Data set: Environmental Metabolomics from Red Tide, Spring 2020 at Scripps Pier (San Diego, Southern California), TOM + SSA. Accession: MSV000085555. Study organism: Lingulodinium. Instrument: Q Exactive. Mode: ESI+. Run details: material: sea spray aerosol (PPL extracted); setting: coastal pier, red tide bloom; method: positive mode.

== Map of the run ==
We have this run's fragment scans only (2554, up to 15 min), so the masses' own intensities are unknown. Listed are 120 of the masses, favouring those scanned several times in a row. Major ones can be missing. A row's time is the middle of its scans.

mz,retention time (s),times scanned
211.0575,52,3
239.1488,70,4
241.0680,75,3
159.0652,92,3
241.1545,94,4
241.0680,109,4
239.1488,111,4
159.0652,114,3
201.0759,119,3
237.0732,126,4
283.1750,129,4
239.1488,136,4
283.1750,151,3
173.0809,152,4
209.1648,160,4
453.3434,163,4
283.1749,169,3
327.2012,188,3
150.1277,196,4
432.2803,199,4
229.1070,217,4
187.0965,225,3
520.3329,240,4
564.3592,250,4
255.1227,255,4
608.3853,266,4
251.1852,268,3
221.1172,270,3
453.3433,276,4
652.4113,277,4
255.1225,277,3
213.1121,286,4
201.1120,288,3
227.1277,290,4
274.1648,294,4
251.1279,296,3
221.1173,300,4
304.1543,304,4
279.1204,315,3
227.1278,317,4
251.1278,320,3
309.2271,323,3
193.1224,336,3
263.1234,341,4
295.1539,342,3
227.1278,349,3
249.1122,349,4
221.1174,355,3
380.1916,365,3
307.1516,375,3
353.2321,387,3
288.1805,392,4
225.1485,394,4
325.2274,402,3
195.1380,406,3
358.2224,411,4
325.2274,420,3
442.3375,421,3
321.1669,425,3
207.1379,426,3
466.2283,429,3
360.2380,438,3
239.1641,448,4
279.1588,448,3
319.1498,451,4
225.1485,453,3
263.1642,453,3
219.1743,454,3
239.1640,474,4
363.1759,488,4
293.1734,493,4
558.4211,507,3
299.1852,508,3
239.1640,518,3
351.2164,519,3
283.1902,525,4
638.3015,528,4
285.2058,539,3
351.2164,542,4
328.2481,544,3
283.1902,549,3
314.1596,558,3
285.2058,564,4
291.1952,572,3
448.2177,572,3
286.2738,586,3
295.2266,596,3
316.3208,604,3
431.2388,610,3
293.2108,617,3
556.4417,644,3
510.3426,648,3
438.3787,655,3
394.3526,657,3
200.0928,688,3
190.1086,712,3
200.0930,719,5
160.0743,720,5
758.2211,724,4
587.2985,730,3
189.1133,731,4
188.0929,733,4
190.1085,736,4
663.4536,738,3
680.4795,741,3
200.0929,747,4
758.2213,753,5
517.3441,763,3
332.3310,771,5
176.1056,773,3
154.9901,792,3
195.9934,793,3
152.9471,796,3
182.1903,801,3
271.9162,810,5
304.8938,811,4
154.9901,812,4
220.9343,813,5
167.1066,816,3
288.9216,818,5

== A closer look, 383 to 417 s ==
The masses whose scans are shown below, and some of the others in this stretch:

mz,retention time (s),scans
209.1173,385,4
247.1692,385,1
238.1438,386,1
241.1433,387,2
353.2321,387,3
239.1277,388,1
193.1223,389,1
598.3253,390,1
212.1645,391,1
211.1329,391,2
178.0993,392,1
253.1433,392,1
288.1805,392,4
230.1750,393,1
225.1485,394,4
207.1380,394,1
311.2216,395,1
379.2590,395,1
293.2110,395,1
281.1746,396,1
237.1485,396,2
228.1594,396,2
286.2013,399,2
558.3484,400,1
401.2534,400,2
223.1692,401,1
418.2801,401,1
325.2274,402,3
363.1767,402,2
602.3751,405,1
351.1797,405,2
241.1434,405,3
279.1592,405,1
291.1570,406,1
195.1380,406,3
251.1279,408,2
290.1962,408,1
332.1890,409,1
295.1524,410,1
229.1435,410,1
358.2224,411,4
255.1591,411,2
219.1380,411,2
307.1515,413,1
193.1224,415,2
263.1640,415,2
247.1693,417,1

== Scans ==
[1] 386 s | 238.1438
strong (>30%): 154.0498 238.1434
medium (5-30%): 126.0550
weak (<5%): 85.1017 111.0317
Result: C13H20NO3+; most likely C13H19NO3 as [M+H]+. No structure assigned.
Annotated peaks: m/z 238.1434 precursor; m/z 154.0498 C7H8NO3+ loss of C6H12; m/z 126.0550 C6H8NO2+ loss of C7H12O

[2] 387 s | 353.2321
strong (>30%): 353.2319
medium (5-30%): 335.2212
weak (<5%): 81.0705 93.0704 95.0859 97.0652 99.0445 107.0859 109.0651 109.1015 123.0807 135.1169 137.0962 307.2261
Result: The ion is C20H33O5+. This scan alone may not settle the call.
Annotated peaks: m/z 353.2319 precursor; m/z 335.2212 C20H31O4+ loss of H2O; m/z 307.2261 C19H31O3+ loss of CH2O2; m/z 137.0962 C9H13O+; m/z 135.1169 C10H15+; m/z 109.1015 C8H13+; m/z 109.0651 C7H9O+; m/z 107.0859 C8H11+; m/z 99.0445 C5H7O2+; m/z 97.0652 C6H9O+; m/z 95.0859 C7H11+; m/z 93.0704 C7H9+; m/z 81.0705 C6H9+

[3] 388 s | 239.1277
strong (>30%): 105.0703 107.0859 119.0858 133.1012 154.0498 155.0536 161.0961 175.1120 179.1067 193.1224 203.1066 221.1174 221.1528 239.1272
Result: The ion is C13H19O4+.
Annotated peaks: m/z 239.1272 precursor; m/z 221.1174 C13H17O3+ loss of H2O; m/z 203.1066 C13H15O2+ loss of 2 H2O; m/z 193.1224 C12H17O2+ loss of CH2O2; m/z 179.1067 C11H15O2+ loss of C2H4O2; m/z 175.1120 C12H15O+ loss of CH2O2 + H2O; m/z 161.0961 C11H13O+ loss of C2H6O3; m/z 119.0858 C9H11+ loss of C4H8O4; m/z 107.0859 C8H11+ loss of C5H8O4; m/z 105.0703 C8H9+ loss of C5H10O4

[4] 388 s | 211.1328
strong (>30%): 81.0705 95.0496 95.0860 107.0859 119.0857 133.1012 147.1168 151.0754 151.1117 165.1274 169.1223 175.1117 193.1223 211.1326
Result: C12H19O3+; most likely C12H18O3 as [M+H]+. No structure assigned.
Annotated peaks: m/z 211.1326 precursor; m/z 193.1223 C12H17O2+ loss of H2O; m/z 175.1117 C12H15O+ loss of 2 H2O; m/z 169.1223 C10H17O2+ loss of C2H2O; m/z 165.1274 C11H17O+ loss of CH2O2; m/z 151.1117 C10H15O+ loss of C2H4O2; m/z 151.0754 C9H11O2+ loss of C3H8O; m/z 147.1168 C11H15+ loss of CH2O2 + H2O; m/z 119.0857 C9H11+ loss of C3H8O3; m/z 107.0859 C8H11+ loss of C4H8O3; m/z 95.0860 C7H11+ loss of C5H8O3; m/z 95.0496 C6H7O+ loss of C6H12O2; m/z 81.0705 C6H9+ loss of C6H10O3

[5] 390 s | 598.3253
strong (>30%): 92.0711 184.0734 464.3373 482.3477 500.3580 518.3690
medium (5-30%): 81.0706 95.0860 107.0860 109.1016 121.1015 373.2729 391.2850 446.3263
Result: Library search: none. Formula: undetermined. Precursor loses SO3 to 518.3690. Fragments with one fitting formula: 109.1016 C8H13+, 107.0860 C8H11+, 95.0860 C7H11+, 92.0711 C3H10NO2+, 81.0706 C6H9+.

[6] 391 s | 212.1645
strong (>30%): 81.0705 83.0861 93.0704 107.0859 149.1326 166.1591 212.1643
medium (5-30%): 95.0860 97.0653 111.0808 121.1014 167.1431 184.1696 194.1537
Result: The ion is C12H22NO2+.
Annotated peaks: m/z 212.1643 precursor; m/z 194.1537 C12H20NO+ loss of H2O; m/z 184.1696 C11H22NO+ loss of CO; m/z 167.1431 C11H19O+ loss of CH3NO; m/z 166.1591 C11H20N+ loss of CH2O2; m/z 149.1326 C11H17+ loss of CH5NO2; m/z 111.0808 C7H11O+ loss of C5H11NO; m/z 107.0859 C8H11+ loss of C4H11NO2; m/z 97.0653 C6H9O+ loss of C6H13NO; m/z 95.0860 C7H11+ loss of C5H11NO2; m/z 93.0704 C7H9+ loss of C5H13NO2; m/z 83.0861 C6H11+ loss of C6H11NO2; m/z 81.0705 C6H9+ loss of C6H13NO2

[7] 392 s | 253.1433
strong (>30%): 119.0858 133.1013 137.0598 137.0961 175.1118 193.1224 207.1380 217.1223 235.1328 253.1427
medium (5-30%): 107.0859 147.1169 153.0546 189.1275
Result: The ion is C14H21O4+.
Annotated peaks: m/z 253.1427 precursor; m/z 235.1328 C14H19O3+ loss of H2O; m/z 217.1223 C14H17O2+ loss of 2 H2O; m/z 207.1380 C13H19O2+ loss of CH2O2; m/z 193.1224 C12H17O2+ loss of C2H4O2; m/z 189.1275 C13H17O+ loss of CH2O2 + H2O; m/z 175.1118 C12H15O+ loss of C2H6O3; m/z 153.0546 C8H9O3+ loss of C6H12O; m/z 147.1169 C11H15+ loss of C3H6O4; m/z 137.0961 C9H13O+ loss of C5H8O3; m/z 137.0598 C8H9O2+ loss of C6H12O2; m/z 119.0858 C9H11+ loss of C5H10O4; m/z 107.0859 C8H11+ loss of C6H10O4

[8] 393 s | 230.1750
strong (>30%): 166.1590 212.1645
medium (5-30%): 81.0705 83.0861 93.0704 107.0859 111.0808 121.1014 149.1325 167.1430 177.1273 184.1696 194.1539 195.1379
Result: C12H24NO3+; most likely C12H23NO3 as [M+H]+. No structure assigned. Class: Fatty Acyls.
Annotated peaks: m/z 212.1645 C12H22NO2+ loss of H2O; m/z 195.1379 C12H19O2+ loss of H2O + NH3; m/z 194.1539 C12H20NO+ loss of 2 H2O; m/z 184.1696 C11H22NO+ loss of CH2O2; m/z 177.1273 C12H17O+ loss of 2 H2O + NH3; m/z 167.1430 C11H19O+ loss of CH5NO2; m/z 166.1590 C11H20N+ loss of CH2O2 + H2O; m/z 149.1325 C11H17+; m/z 111.0808 C7H11O+ loss of C5H13NO2; m/z 107.0859 C8H11+; m/z 93.0704 C7H9+; m/z 83.0861 C6H11+ loss of C6H13NO3; m/z 81.0705 C6H9+ loss of C6H15NO3
Possible structures for C12H23NO3 [M+H]+ (probability): 0.21 12-amino-12-oxododecanoic acid, NC(=O)CCCCCCCCCCC(=O)O (in silico); 0.79 other

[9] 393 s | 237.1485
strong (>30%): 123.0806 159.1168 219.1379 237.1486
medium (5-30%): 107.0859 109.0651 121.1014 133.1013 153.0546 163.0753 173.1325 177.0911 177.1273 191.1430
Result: The ion is C14H21O3+.
Annotated peaks: m/z 237.1486 precursor; m/z 219.1379 C14H19O2+ loss of H2O; m/z 191.1430 C13H19O+ loss of CH2O2; m/z 177.1273 C12H17O+ loss of C2H4O2; m/z 177.0911 C11H13O2+ loss of C3H8O; m/z 173.1325 C13H17+ loss of CH2O2 + H2O; m/z 163.0753 C10H11O2+ loss of C4H10O; m/z 159.1168 C12H15+ loss of C2H6O3; m/z 153.0546 C8H9O3+ loss of C6H12; m/z 109.0651 C7H9O+ loss of C7H12O2; m/z 107.0859 C8H11+ loss of C6H10O3

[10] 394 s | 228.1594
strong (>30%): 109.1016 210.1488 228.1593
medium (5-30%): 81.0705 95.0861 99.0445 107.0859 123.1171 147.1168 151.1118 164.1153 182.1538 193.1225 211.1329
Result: The ion is C12H22NO3+.
Annotated peaks: m/z 228.1593 precursor; m/z 211.1329 C12H19O3+ loss of NH3; m/z 210.1488 C12H20NO2+ loss of H2O; m/z 193.1225 C12H17O2+ loss of H2O + NH3; m/z 182.1538 C11H20NO+ loss of CH2O2; m/z 151.1118 C10H15O+ loss of C2H7NO2; m/z 147.1168 C11H15+; m/z 123.1171 C9H15+ loss of C3H7NO3; m/z 109.1016 C8H13+ loss of C4H9NO3; m/z 107.0859 C8H11+ loss of C4H11NO3; m/z 99.0445 C5H7O2+ loss of C7H15NO; m/z 95.0861 C7H11+ loss of C5H11NO3; m/z 81.0705 C6H9+ loss of C6H13NO3

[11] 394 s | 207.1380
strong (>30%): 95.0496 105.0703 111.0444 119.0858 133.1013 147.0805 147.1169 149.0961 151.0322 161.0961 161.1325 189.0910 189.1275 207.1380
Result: The ion is C13H19O2+.
Annotated peaks: m/z 207.1380 precursor; m/z 189.1275 C13H17O+ loss of H2O; m/z 161.1325 C12H17+ loss of CH2O2; m/z 161.0961 C11H13O+ loss of C2H6O; m/z 147.1169 C11H15+ loss of C2H4O2; m/z 147.0805 C10H11O+ loss of C3H8O; m/z 119.0858 C9H11+ loss of C4H8O2; m/z 111.0444 C6H7O2+ loss of C7H12; m/z 105.0703 C8H9+ loss of C5H10O2; m/z 95.0496 C6H7O+ loss of C7H12O

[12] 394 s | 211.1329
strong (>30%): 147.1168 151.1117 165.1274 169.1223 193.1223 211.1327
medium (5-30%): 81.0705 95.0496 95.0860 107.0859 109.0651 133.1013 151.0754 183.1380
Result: C12H19O3+; most likely C12H18O3 as [M+H]+. No structure assigned.
Annotated peaks: m/z 211.1327 precursor; m/z 193.1223 C12H17O2+ loss of H2O; m/z 183.1380 C11H19O2+ loss of CO; m/z 169.1223 C10H17O2+ loss of C2H2O; m/z 165.1274 C11H17O+ loss of CH2O2; m/z 151.1117 C10H15O+ loss of C2H4O2; m/z 151.0754 C9H11O2+ loss of C3H8O; m/z 147.1168 C11H15+ loss of CH2O2 + H2O; m/z 109.0651 C7H9O+ loss of C5H10O2; m/z 107.0859 C8H11+ loss of C4H8O3; m/z 95.0860 C7H11+ loss of C5H8O3; m/z 95.0496 C6H7O+ loss of C6H12O2; m/z 81.0705 C6H9+ loss of C6H10O3

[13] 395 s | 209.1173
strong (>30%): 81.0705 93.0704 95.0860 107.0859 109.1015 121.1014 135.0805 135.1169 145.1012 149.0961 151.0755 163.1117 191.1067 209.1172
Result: The ion is C12H17O3+.
Annotated peaks: m/z 209.1172 precursor; m/z 191.1067 C12H15O2+ loss of H2O; m/z 163.1117 C11H15O+ loss of CH2O2; m/z 151.0755 C9H11O2+ loss of C3H6O; m/z 145.1012 C11H13+ loss of CH2O2 + H2O; m/z 135.1169 C10H15+ loss of C2H2O3; m/z 109.1015 C8H13+ loss of C4H4O3; m/z 107.0859 C8H11+ loss of C4H6O3; m/z 95.0860 C7H11+ loss of C5H6O3; m/z 93.0704 C7H9+ loss of C5H8O3; m/z 81.0705 C6H9+ loss of C6H8O3

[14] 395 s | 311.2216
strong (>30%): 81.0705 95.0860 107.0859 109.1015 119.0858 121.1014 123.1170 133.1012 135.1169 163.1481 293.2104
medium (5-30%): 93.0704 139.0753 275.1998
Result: The ion is C18H31O4+.
Annotated peaks: m/z 163.1481 C12H19+ loss of C6H12O4; m/z 139.0753 C8H11O2+ loss of C10H20O2; m/z 135.1169 C10H15+ loss of C8H16O4; m/z 123.1170 C9H15+ loss of C9H16O4; m/z 119.0858 C9H11+ loss of C9H20O4; m/z 109.1015 C8H13+; m/z 107.0859 C8H11+; m/z 95.0860 C7H11+; m/z 93.0704 C7H9+; m/z 81.0705 C6H9+

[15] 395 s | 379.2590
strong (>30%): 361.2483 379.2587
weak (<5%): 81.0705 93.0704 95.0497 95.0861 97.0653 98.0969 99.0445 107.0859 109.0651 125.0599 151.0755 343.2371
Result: The ion is C21H35N2O4+.
Annotated peaks: m/z 379.2587 precursor; m/z 361.2483 C21H33N2O3+ loss of H2O; m/z 151.0755 C9H11O2+; m/z 125.0599 C7H9O2+; m/z 109.0651 C7H9O+; m/z 107.0859 C8H11+; m/z 99.0445 C5H7O2+; m/z 98.0969 C6H12N+; m/z 97.0653 C6H9O+; m/z 95.0861 C7H11+; m/z 95.0497 C6H7O+; m/z 93.0704 C7H9+; m/z 81.0705 C6H9+

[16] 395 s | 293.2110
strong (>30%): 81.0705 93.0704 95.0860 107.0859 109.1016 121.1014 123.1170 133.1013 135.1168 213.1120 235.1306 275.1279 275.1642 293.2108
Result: The ion is C18H29O3+.
Annotated peaks: m/z 293.2108 precursor; m/z 135.1168 C10H15+ loss of C8H14O3; m/z 123.1170 C9H15+ loss of C9H14O3; m/z 109.1016 C8H13+ loss of C10H16O3; m/z 107.0859 C8H11+ loss of C10H18O3; m/z 95.0860 C7H11+ loss of C11H18O3; m/z 93.0704 C7H9+; m/z 81.0705 C6H9+

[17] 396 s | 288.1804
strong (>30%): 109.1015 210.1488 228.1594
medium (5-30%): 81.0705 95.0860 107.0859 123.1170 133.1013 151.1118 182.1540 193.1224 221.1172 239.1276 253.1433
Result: The ion is C14H26NO5+.
Annotated peaks: m/z 253.1433 C14H21O4+ loss of H2O + NH3; m/z 239.1276 C13H19O4+; m/z 228.1594 C12H22NO3+ loss of C2H4O2; m/z 221.1172 C13H17O3+; m/z 210.1488 C12H20NO2+ loss of C2H6O3; m/z 193.1224 C12H17O2+; m/z 182.1540 C11H20NO+ loss of C3H6O4; m/z 151.1118 C10H15O+ loss of C4H11NO4; m/z 123.1170 C9H15+ loss of C5H11NO5; m/z 109.1015 C8H13+ loss of C6H13NO5; m/z 107.0859 C8H11+ loss of C6H15NO5; m/z 95.0860 C7H11+ loss of C7H15NO5; m/z 81.0705 C6H9+

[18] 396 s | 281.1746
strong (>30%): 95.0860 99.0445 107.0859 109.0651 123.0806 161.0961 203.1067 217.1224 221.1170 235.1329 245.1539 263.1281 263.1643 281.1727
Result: The ion is C16H25O4+.
Annotated peaks: m/z 281.1727 precursor; m/z 263.1643 C16H23O3+ loss of H2O; m/z 245.1539 C16H21O2+ loss of 2 H2O; m/z 235.1329 C14H19O3+ loss of C2H6O; m/z 221.1170 C13H17O3+ loss of C3H8O; m/z 217.1224 C14H17O2+; m/z 203.1067 C13H15O2+; m/z 161.0961 C11H13O+ loss of C5H12O3; m/z 109.0651 C7H9O+ loss of C9H16O3; m/z 107.0859 C8H11+ loss of C8H14O4; m/z 99.0445 C5H7O2+ loss of C11H18O2; m/z 95.0860 C7H11+ loss of C9H14O4

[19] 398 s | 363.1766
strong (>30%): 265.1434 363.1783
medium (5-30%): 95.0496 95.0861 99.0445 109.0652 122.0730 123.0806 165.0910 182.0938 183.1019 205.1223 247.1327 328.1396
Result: Ion formula probably C18H28NaO6+. This ion alone may not settle the call.
Annotated peaks: m/z 363.1783 precursor; m/z 265.1434 C15H21O4+ loss of C3H7NaO2; m/z 247.1327 C15H19O3+; m/z 205.1223 C13H17O2+ loss of C5H11NaO4; m/z 183.1019 C10H15O3+ loss of C8H13NaO3; m/z 182.0938 C10H14O3+•; m/z 165.0910 C10H13O2+ loss of C8H15NaO4; m/z 122.0730 C8H10O+•; m/z 109.0652 C7H9O+; m/z 99.0445 C5H7O2+; m/z 95.0861 C7H11+; m/z 95.0496 C6H7O+

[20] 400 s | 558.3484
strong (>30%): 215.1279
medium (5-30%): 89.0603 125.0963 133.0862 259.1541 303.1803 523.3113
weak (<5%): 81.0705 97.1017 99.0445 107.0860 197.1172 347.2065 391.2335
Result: C25H52NO12+; most likely C25H48O12 as [M+NH4]+. No structure assigned.
Annotated peaks: m/z 523.3113 C25H47O11+ loss of H2O + NH3; m/z 303.1803 C15H27O6+; m/z 259.1541 C13H23O5+; m/z 215.1279 C11H19O4+; m/z 125.0963 C8H13O+; m/z 97.1017 C7H13+; m/z 89.0603 C4H9O2+
Possible structures for C25H48O12 [M+NH4]+ (probability): 0.13 O=C(O)CCCCCCCC(=O)OCCOCCOCCOCCOCCOCCOCCOCCO (in silico); 0.09 O=C(CCCCCCCC(=O)OCCOCCOCCOCCO)OCCOCCOCCOCCO (in silico); 0.78 other

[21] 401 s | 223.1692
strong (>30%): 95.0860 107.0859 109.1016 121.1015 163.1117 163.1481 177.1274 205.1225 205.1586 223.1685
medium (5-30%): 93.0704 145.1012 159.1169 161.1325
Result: The ion is C14H23O2+.
Annotated peaks: m/z 223.1685 precursor; m/z 205.1586 C14H21O+ loss of H2O; m/z 177.1274 C12H17O+ loss of C2H6O; m/z 163.1481 C12H19+ loss of C2H4O2; m/z 163.1117 C11H15O+ loss of C3H8O; m/z 161.1325 C12H17+ loss of C2H6O2; m/z 159.1169 C12H15+; m/z 145.1012 C11H13+; m/z 109.1016 C8H13+ loss of C6H10O2; m/z 107.0859 C8H11+ loss of C6H12O2; m/z 95.0860 C7H11+ loss of C7H12O2; m/z 93.0704 C7H9+ loss of C7H14O2

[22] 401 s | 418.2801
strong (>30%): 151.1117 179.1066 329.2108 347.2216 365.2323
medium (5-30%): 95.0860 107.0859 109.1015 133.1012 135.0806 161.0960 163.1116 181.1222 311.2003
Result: C21H40NO7+; most likely C21H36O7 as [M+NH4]+. No structure assigned.
Annotated peaks: m/z 365.2323 C21H33O5+ loss of 2 H2O + NH3; m/z 347.2216 C21H31O4+; m/z 329.2108 C21H29O3+; m/z 181.1222 C11H17O2+; m/z 179.1066 C11H15O2+; m/z 163.1116 C11H15O+; m/z 161.0960 C11H13O+; m/z 151.1117 C10H15O+; m/z 109.1015 C8H13+; m/z 107.0859 C8H11+; m/z 95.0860 C7H11+

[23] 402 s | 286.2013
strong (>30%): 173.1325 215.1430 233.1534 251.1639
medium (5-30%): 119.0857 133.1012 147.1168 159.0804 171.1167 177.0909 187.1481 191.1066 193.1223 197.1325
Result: The ion is C15H28NO4+.
Annotated peaks: m/z 251.1639 C15H23O3+ loss of H2O + NH3; m/z 233.1534 C15H21O2+ loss of 2 H2O + NH3; m/z 215.1430 C15H19O+; m/z 197.1325 C15H17+; m/z 193.1223 C12H17O2+; m/z 191.1066 C12H15O2+; m/z 187.1481 C14H19+; m/z 173.1325 C13H17+; m/z 171.1167 C13H15+; m/z 147.1168 C11H15+; m/z 119.0857 C9H11+

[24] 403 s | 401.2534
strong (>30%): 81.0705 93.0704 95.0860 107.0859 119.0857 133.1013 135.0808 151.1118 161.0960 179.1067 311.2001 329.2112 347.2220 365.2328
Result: Elutes with scan 22, and together they fit one molecule, C21H36O7, as [M+NH4]+ there and [M+H]+ here. That would make the ion C21H37O7+.
Annotated peaks: m/z 365.2328 C21H33O5+ loss of 2 H2O; m/z 347.2220 C21H31O4+ loss of 3 H2O; m/z 329.2112 C21H29O3+; m/z 311.2001 C21H27O2+; m/z 179.1067 C11H15O2+; m/z 161.0960 C11H13O+; m/z 151.1118 C10H15O+; m/z 119.0857 C9H11+; m/z 107.0859 C8H11+; m/z 95.0860 C7H11+; m/z 93.0704 C7H9+; m/z 81.0705 C6H9+

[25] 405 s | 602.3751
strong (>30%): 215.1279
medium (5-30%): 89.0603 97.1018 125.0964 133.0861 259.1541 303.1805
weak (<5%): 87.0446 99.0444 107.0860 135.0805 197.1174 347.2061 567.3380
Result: C27H56NO13+; most likely C27H52O13 as [M+NH4]+. No structure assigned.
Annotated peaks: m/z 567.3380 C27H51O12+ loss of H2O + NH3; m/z 303.1805 C15H27O6+; m/z 259.1541 C13H23O5+; m/z 215.1279 C11H19O4+; m/z 125.0964 C8H13O+; m/z 99.0444 C5H7O2+; m/z 97.1018 C7H13+; m/z 89.0603 C4H9O2+
Possible structures for C27H52O13 [M+NH4]+ (probability): 0.15 O=C(O)CCCCCCCC(=O)OCCOCCOCCOCCOCCOCCOCCOCCOCCO (in silico); 0.07 O=C(CCCCCCCC(=O)OCCOCCOCCOCCOCCO)OCCOCCOCCOCCO (in silico); 0.78 other

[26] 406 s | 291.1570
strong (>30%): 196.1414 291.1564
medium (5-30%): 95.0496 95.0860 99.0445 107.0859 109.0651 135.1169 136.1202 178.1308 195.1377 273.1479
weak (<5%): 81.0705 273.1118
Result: C15H24NaO4+; most likely C15H24O4 as [M+Na]+. No structure assigned. This scan alone may not settle the call.
Annotated peaks: m/z 291.1564 precursor; m/z 195.1377 C12H19O2+ loss of C3H5NaO2; m/z 135.1169 C10H15+ loss of C5H9NaO4; m/z 109.0651 C7H9O+ loss of C8H15NaO3; m/z 107.0859 C8H11+ loss of C7H13NaO4; m/z 99.0445 C5H7O2+ loss of C10H17NaO2; m/z 95.0860 C7H11+ loss of C8H13NaO4; m/z 95.0496 C6H7O+ loss of C9H17NaO3; m/z 81.0705 C6H9+

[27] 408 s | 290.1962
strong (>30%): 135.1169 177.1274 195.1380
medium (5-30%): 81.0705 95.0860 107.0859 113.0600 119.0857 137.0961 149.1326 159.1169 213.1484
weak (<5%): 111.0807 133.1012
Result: The ion is C14H28NO5+.
Annotated peaks: m/z 213.1484 C12H21O3+ loss of C2H7NO2; m/z 195.1380 C12H19O2+; m/z 177.1274 C12H17O+; m/z 159.1169 C12H15+; m/z 149.1326 C11H17+; m/z 137.0961 C9H13O+; m/z 135.1169 C10H15+; m/z 119.0857 C9H11+; m/z 113.0600 C6H9O2+ loss of C8H19NO3; m/z 111.0807 C7H11O+ loss of C7H17NO4; m/z 107.0859 C8H11+; m/z 95.0860 C7H11+ loss of C7H17NO5; m/z 81.0705 C6H9+

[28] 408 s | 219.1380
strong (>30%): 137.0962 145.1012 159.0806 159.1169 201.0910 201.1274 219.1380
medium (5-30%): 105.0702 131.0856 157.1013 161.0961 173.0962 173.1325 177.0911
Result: The ion is C14H19O2+.
Annotated peaks: m/z 219.1380 precursor; m/z 201.1274 C14H17O+ loss of H2O; m/z 177.0911 C11H13O2+ loss of C3H6; m/z 173.1325 C13H17+ loss of CH2O2; m/z 173.0962 C12H13O+ loss of C2H6O; m/z 161.0961 C11H13O+ loss of C3H6O; m/z 159.1169 C12H15+ loss of C2H4O2; m/z 159.0806 C11H11O+ loss of C3H8O; m/z 157.1013 C12H13+ loss of C2H6O2; m/z 145.1012 C11H13+ loss of C3H6O2; m/z 137.0962 C9H13O+ loss of C5H6O; m/z 131.0856 C10H11+ loss of C4H8O2; m/z 105.0702 C8H9+ loss of C6H10O2

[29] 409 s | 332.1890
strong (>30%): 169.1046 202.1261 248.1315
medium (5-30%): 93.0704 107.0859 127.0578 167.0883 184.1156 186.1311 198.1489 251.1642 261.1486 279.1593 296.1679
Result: C16H30NO4S+; most likely C16H29NO4S as [M+H]+. No structure assigned. Class: Carboxylic acids and derivatives.
Annotated peaks: m/z 296.1679 C16H26NO2S+ loss of 2 H2O; m/z 251.1642 C15H23O3+; m/z 248.1315 C11H22NO3S+ loss of C5H8O; m/z 202.1261 C10H20NOS+ loss of C6H10O3; m/z 198.1489 C11H20NO2+ loss of C5H10O2S; m/z 186.1311 C10H20NS+ loss of C6H10O4; m/z 184.1156 C10H18NS+ loss of C6H12O4; m/z 169.1046 C10H17S+ loss of C6H13NO4; m/z 167.0883 C10H15S+ loss of C6H15NO4; m/z 127.0578 C7H11S+; m/z 107.0859 C8H11+; m/z 93.0704 C7H9+

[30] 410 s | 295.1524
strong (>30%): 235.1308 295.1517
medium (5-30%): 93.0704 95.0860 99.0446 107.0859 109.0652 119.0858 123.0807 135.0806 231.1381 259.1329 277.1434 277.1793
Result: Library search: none. Formula: undetermined. Precursor loses H2O to 277.1434, 2 H2O to 259.1329, C2H4O2 to 235.1308, CH2O2 + H2O to 231.1381. Fragments with one fitting formula: 119.0858 C9H11+, 109.0652 C7H9O+, 107.0859 C8H11+, 99.0446 C5H7O2+, 95.0860 C7H11+, 93.0704 C7H9+.

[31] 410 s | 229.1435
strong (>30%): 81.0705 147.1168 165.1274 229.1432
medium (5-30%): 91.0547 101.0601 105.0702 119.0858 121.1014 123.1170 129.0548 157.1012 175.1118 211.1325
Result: C12H20O4, [M+H]+: FA 12:2;O2 or an isomer (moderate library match). (fatty acid).
Annotated peaks: m/z 229.1432 precursor; m/z 175.1118 C12H15O+ loss of 3 H2O; m/z 165.1274 C11H17O+ loss of CH2O2 + H2O; m/z 157.1012 C12H13+; m/z 147.1168 C11H15+; m/z 123.1170 C9H15+ loss of C3H6O4; m/z 119.0858 C9H11+; m/z 105.0702 C8H9+; m/z 101.0601 C5H9O2+ loss of C7H12O2; m/z 91.0547 C7H7+; m/z 81.0705 C6H9+ loss of C6H12O4

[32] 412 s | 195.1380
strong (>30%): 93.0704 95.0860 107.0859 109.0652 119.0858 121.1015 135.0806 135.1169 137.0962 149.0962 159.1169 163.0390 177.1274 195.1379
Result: The ion is C12H19O2+. Possibly formed in the source.
Annotated peaks: m/z 195.1379 precursor; m/z 177.1274 C12H17O+ loss of H2O; m/z 159.1169 C12H15+ loss of 2 H2O; m/z 137.0962 C9H13O+ loss of C3H6O; m/z 135.1169 C10H15+ loss of C2H4O2; m/z 119.0858 C9H11+ loss of C3H8O2; m/z 109.0652 C7H9O+ loss of C5H10O; m/z 107.0859 C8H11+ loss of C4H8O2; m/z 95.0860 C7H11+ loss of C5H8O2; m/z 93.0704 C7H9+ loss of C5H10O2

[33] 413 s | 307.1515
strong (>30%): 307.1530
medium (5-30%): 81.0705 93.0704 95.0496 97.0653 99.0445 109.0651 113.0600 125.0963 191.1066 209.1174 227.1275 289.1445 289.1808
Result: C15H24NaO5+; most likely C15H24O5 as [M+Na]+. No structure assigned.
Annotated peaks: m/z 307.1530 precursor; m/z 227.1275 C12H19O4+ loss of C3H5NaO; m/z 209.1174 C12H17O3+ loss of C3H7NaO2; m/z 191.1066 C12H15O2+; m/z 125.0963 C8H13O+ loss of C7H11NaO4; m/z 113.0600 C6H9O2+ loss of C9H15NaO3; m/z 109.0651 C7H9O+ loss of C8H15NaO4; m/z 99.0445 C5H7O2+; m/z 97.0653 C6H9O+; m/z 95.0496 C6H7O+; m/z 93.0704 C7H9+; m/z 81.0705 C6H9+

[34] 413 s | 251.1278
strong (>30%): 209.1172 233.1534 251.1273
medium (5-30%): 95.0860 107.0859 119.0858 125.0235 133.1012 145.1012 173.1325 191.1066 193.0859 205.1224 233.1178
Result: The ion is C14H19O4+.
Annotated peaks: m/z 251.1273 precursor; m/z 233.1178 C14H17O3+ loss of H2O; m/z 209.1172 C12H17O3+ loss of C2H2O; m/z 205.1224 C13H17O2+ loss of CH2O2; m/z 193.0859 C11H13O3+ loss of C3H6O; m/z 191.1066 C12H15O2+ loss of C2H4O2; m/z 173.1325 C13H17+ loss of CH2O4; m/z 145.1012 C11H13+ loss of C3H6O4; m/z 125.0235 C6H5O3+ loss of C8H14O; m/z 119.0858 C9H11+ loss of C5H8O4; m/z 107.0859 C8H11+ loss of C6H8O4; m/z 95.0860 C7H11+ loss of C7H8O4

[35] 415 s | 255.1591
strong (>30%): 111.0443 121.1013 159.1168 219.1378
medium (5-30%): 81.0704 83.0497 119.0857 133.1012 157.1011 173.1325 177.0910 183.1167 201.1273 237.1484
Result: C14H23O4+; most likely C14H22O4 as [M+H]+. No structure assigned.
Annotated peaks: m/z 237.1484 C14H21O3+ loss of H2O; m/z 219.1378 C14H19O2+ loss of 2 H2O; m/z 201.1273 C14H17O+ loss of 3 H2O; m/z 183.1167 C14H15+; m/z 177.0910 C11H13O2+; m/z 173.1325 C13H17+; m/z 159.1168 C12H15+; m/z 157.1011 C12H13+; m/z 119.0857 C9H11+ loss of C5H12O4; m/z 111.0443 C6H7O2+ loss of C8H16O2; m/z 83.0497 C5H7O+ loss of C9H16O3; m/z 81.0704 C6H9+ loss of C8H14O4

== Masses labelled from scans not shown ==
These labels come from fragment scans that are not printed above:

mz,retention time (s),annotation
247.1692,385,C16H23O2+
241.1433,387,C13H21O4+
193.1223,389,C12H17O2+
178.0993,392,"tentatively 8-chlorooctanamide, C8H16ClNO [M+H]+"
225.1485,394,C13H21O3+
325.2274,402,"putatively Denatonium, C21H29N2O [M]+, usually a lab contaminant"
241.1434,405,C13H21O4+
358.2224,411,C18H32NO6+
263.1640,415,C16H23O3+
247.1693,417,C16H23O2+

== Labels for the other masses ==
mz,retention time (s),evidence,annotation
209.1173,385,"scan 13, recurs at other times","C12H17O3+ (perhaps background, or a peak's tail)"
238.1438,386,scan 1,probably C13H19NO3 [M+H]+
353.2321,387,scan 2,probably C20H33O5+
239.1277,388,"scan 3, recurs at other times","C13H19O4+ (perhaps background, or a peak's tail)"
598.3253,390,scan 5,unknown
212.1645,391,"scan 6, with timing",probably [M+H-H2O]+ of the molecule that gives 230.1750 (C12H23NO3)
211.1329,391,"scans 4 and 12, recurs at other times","probably C12H18O3 [M+H]+ (perhaps background, or a peak's tail)"
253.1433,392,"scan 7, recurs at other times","C14H21O4+ (perhaps background, or a peak's tail)"
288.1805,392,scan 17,C14H26NO5+
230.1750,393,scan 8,probably C12H23NO3 [M+H]+
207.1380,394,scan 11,C13H19O2+
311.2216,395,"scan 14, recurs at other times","C18H31O4+ (perhaps background, or a peak's tail)"
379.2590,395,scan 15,C21H35N2O4+
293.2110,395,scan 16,C18H29O3+
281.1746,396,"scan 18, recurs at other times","C16H25O4+ (perhaps background, or a peak's tail)"
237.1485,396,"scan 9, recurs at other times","C14H21O3+ (perhaps background, or a peak's tail)"
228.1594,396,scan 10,C12H22NO3+
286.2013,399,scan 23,C15H28NO4+
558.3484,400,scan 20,probably C25H48O12 [M+NH4]+
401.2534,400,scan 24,probably C21H36O7 [M+H]+
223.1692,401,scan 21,C14H23O2+
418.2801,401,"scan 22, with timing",probably [M+NH4]+ of the molecule that gives 401.2534 (C21H36O7)
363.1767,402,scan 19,tentatively C18H28NaO6+
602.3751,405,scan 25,probably C27H52O13 [M+NH4]+
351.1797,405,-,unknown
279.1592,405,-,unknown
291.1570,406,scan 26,probably C15H24O4 [M+Na]+
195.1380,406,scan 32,C12H19O2+
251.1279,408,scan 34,C14H19O4+
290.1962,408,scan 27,C14H28NO5+
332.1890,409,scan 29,probably C16H29NO4S [M+H]+
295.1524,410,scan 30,unknown
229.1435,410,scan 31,"tentatively FA 12:2;O2 or an isomer, C12H20O4 [M+H]+"
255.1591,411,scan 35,probably C14H22O4 [M+H]+
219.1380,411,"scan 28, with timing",probably [M+H-2H2O]+ of the molecule that gives 255.1591 (C14H22O4)
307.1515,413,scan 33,probably C15H24O5 [M+Na]+
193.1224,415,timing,probably [M+H-2H2O]+ of the molecule that gives 229.1435 (tentatively FA 12:2;O2 or an isomer)

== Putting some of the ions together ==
- At 393 s, 2 masses probably come from one molecule, C12H23NO3: 230.1750 [M+H]+ and 212.1645 [M+H-H2O]+.
- At 400 s, 2 masses probably come from one molecule, C21H36O7: 401.2534 [M+H]+ and 418.2801 [M+NH4]+.
- At 410 s, 2 masses probably come from one molecule, tentatively FA 12:2;O2 or an isomer (C12H20O4): 229.1435 [M+H]+ and 193.1224 [M+H-2H2O]+.
- At 411 s, 2 masses probably come from one molecule, C14H22O4: 255.1591 [M+H]+ and 219.1380 [M+H-2H2O]+.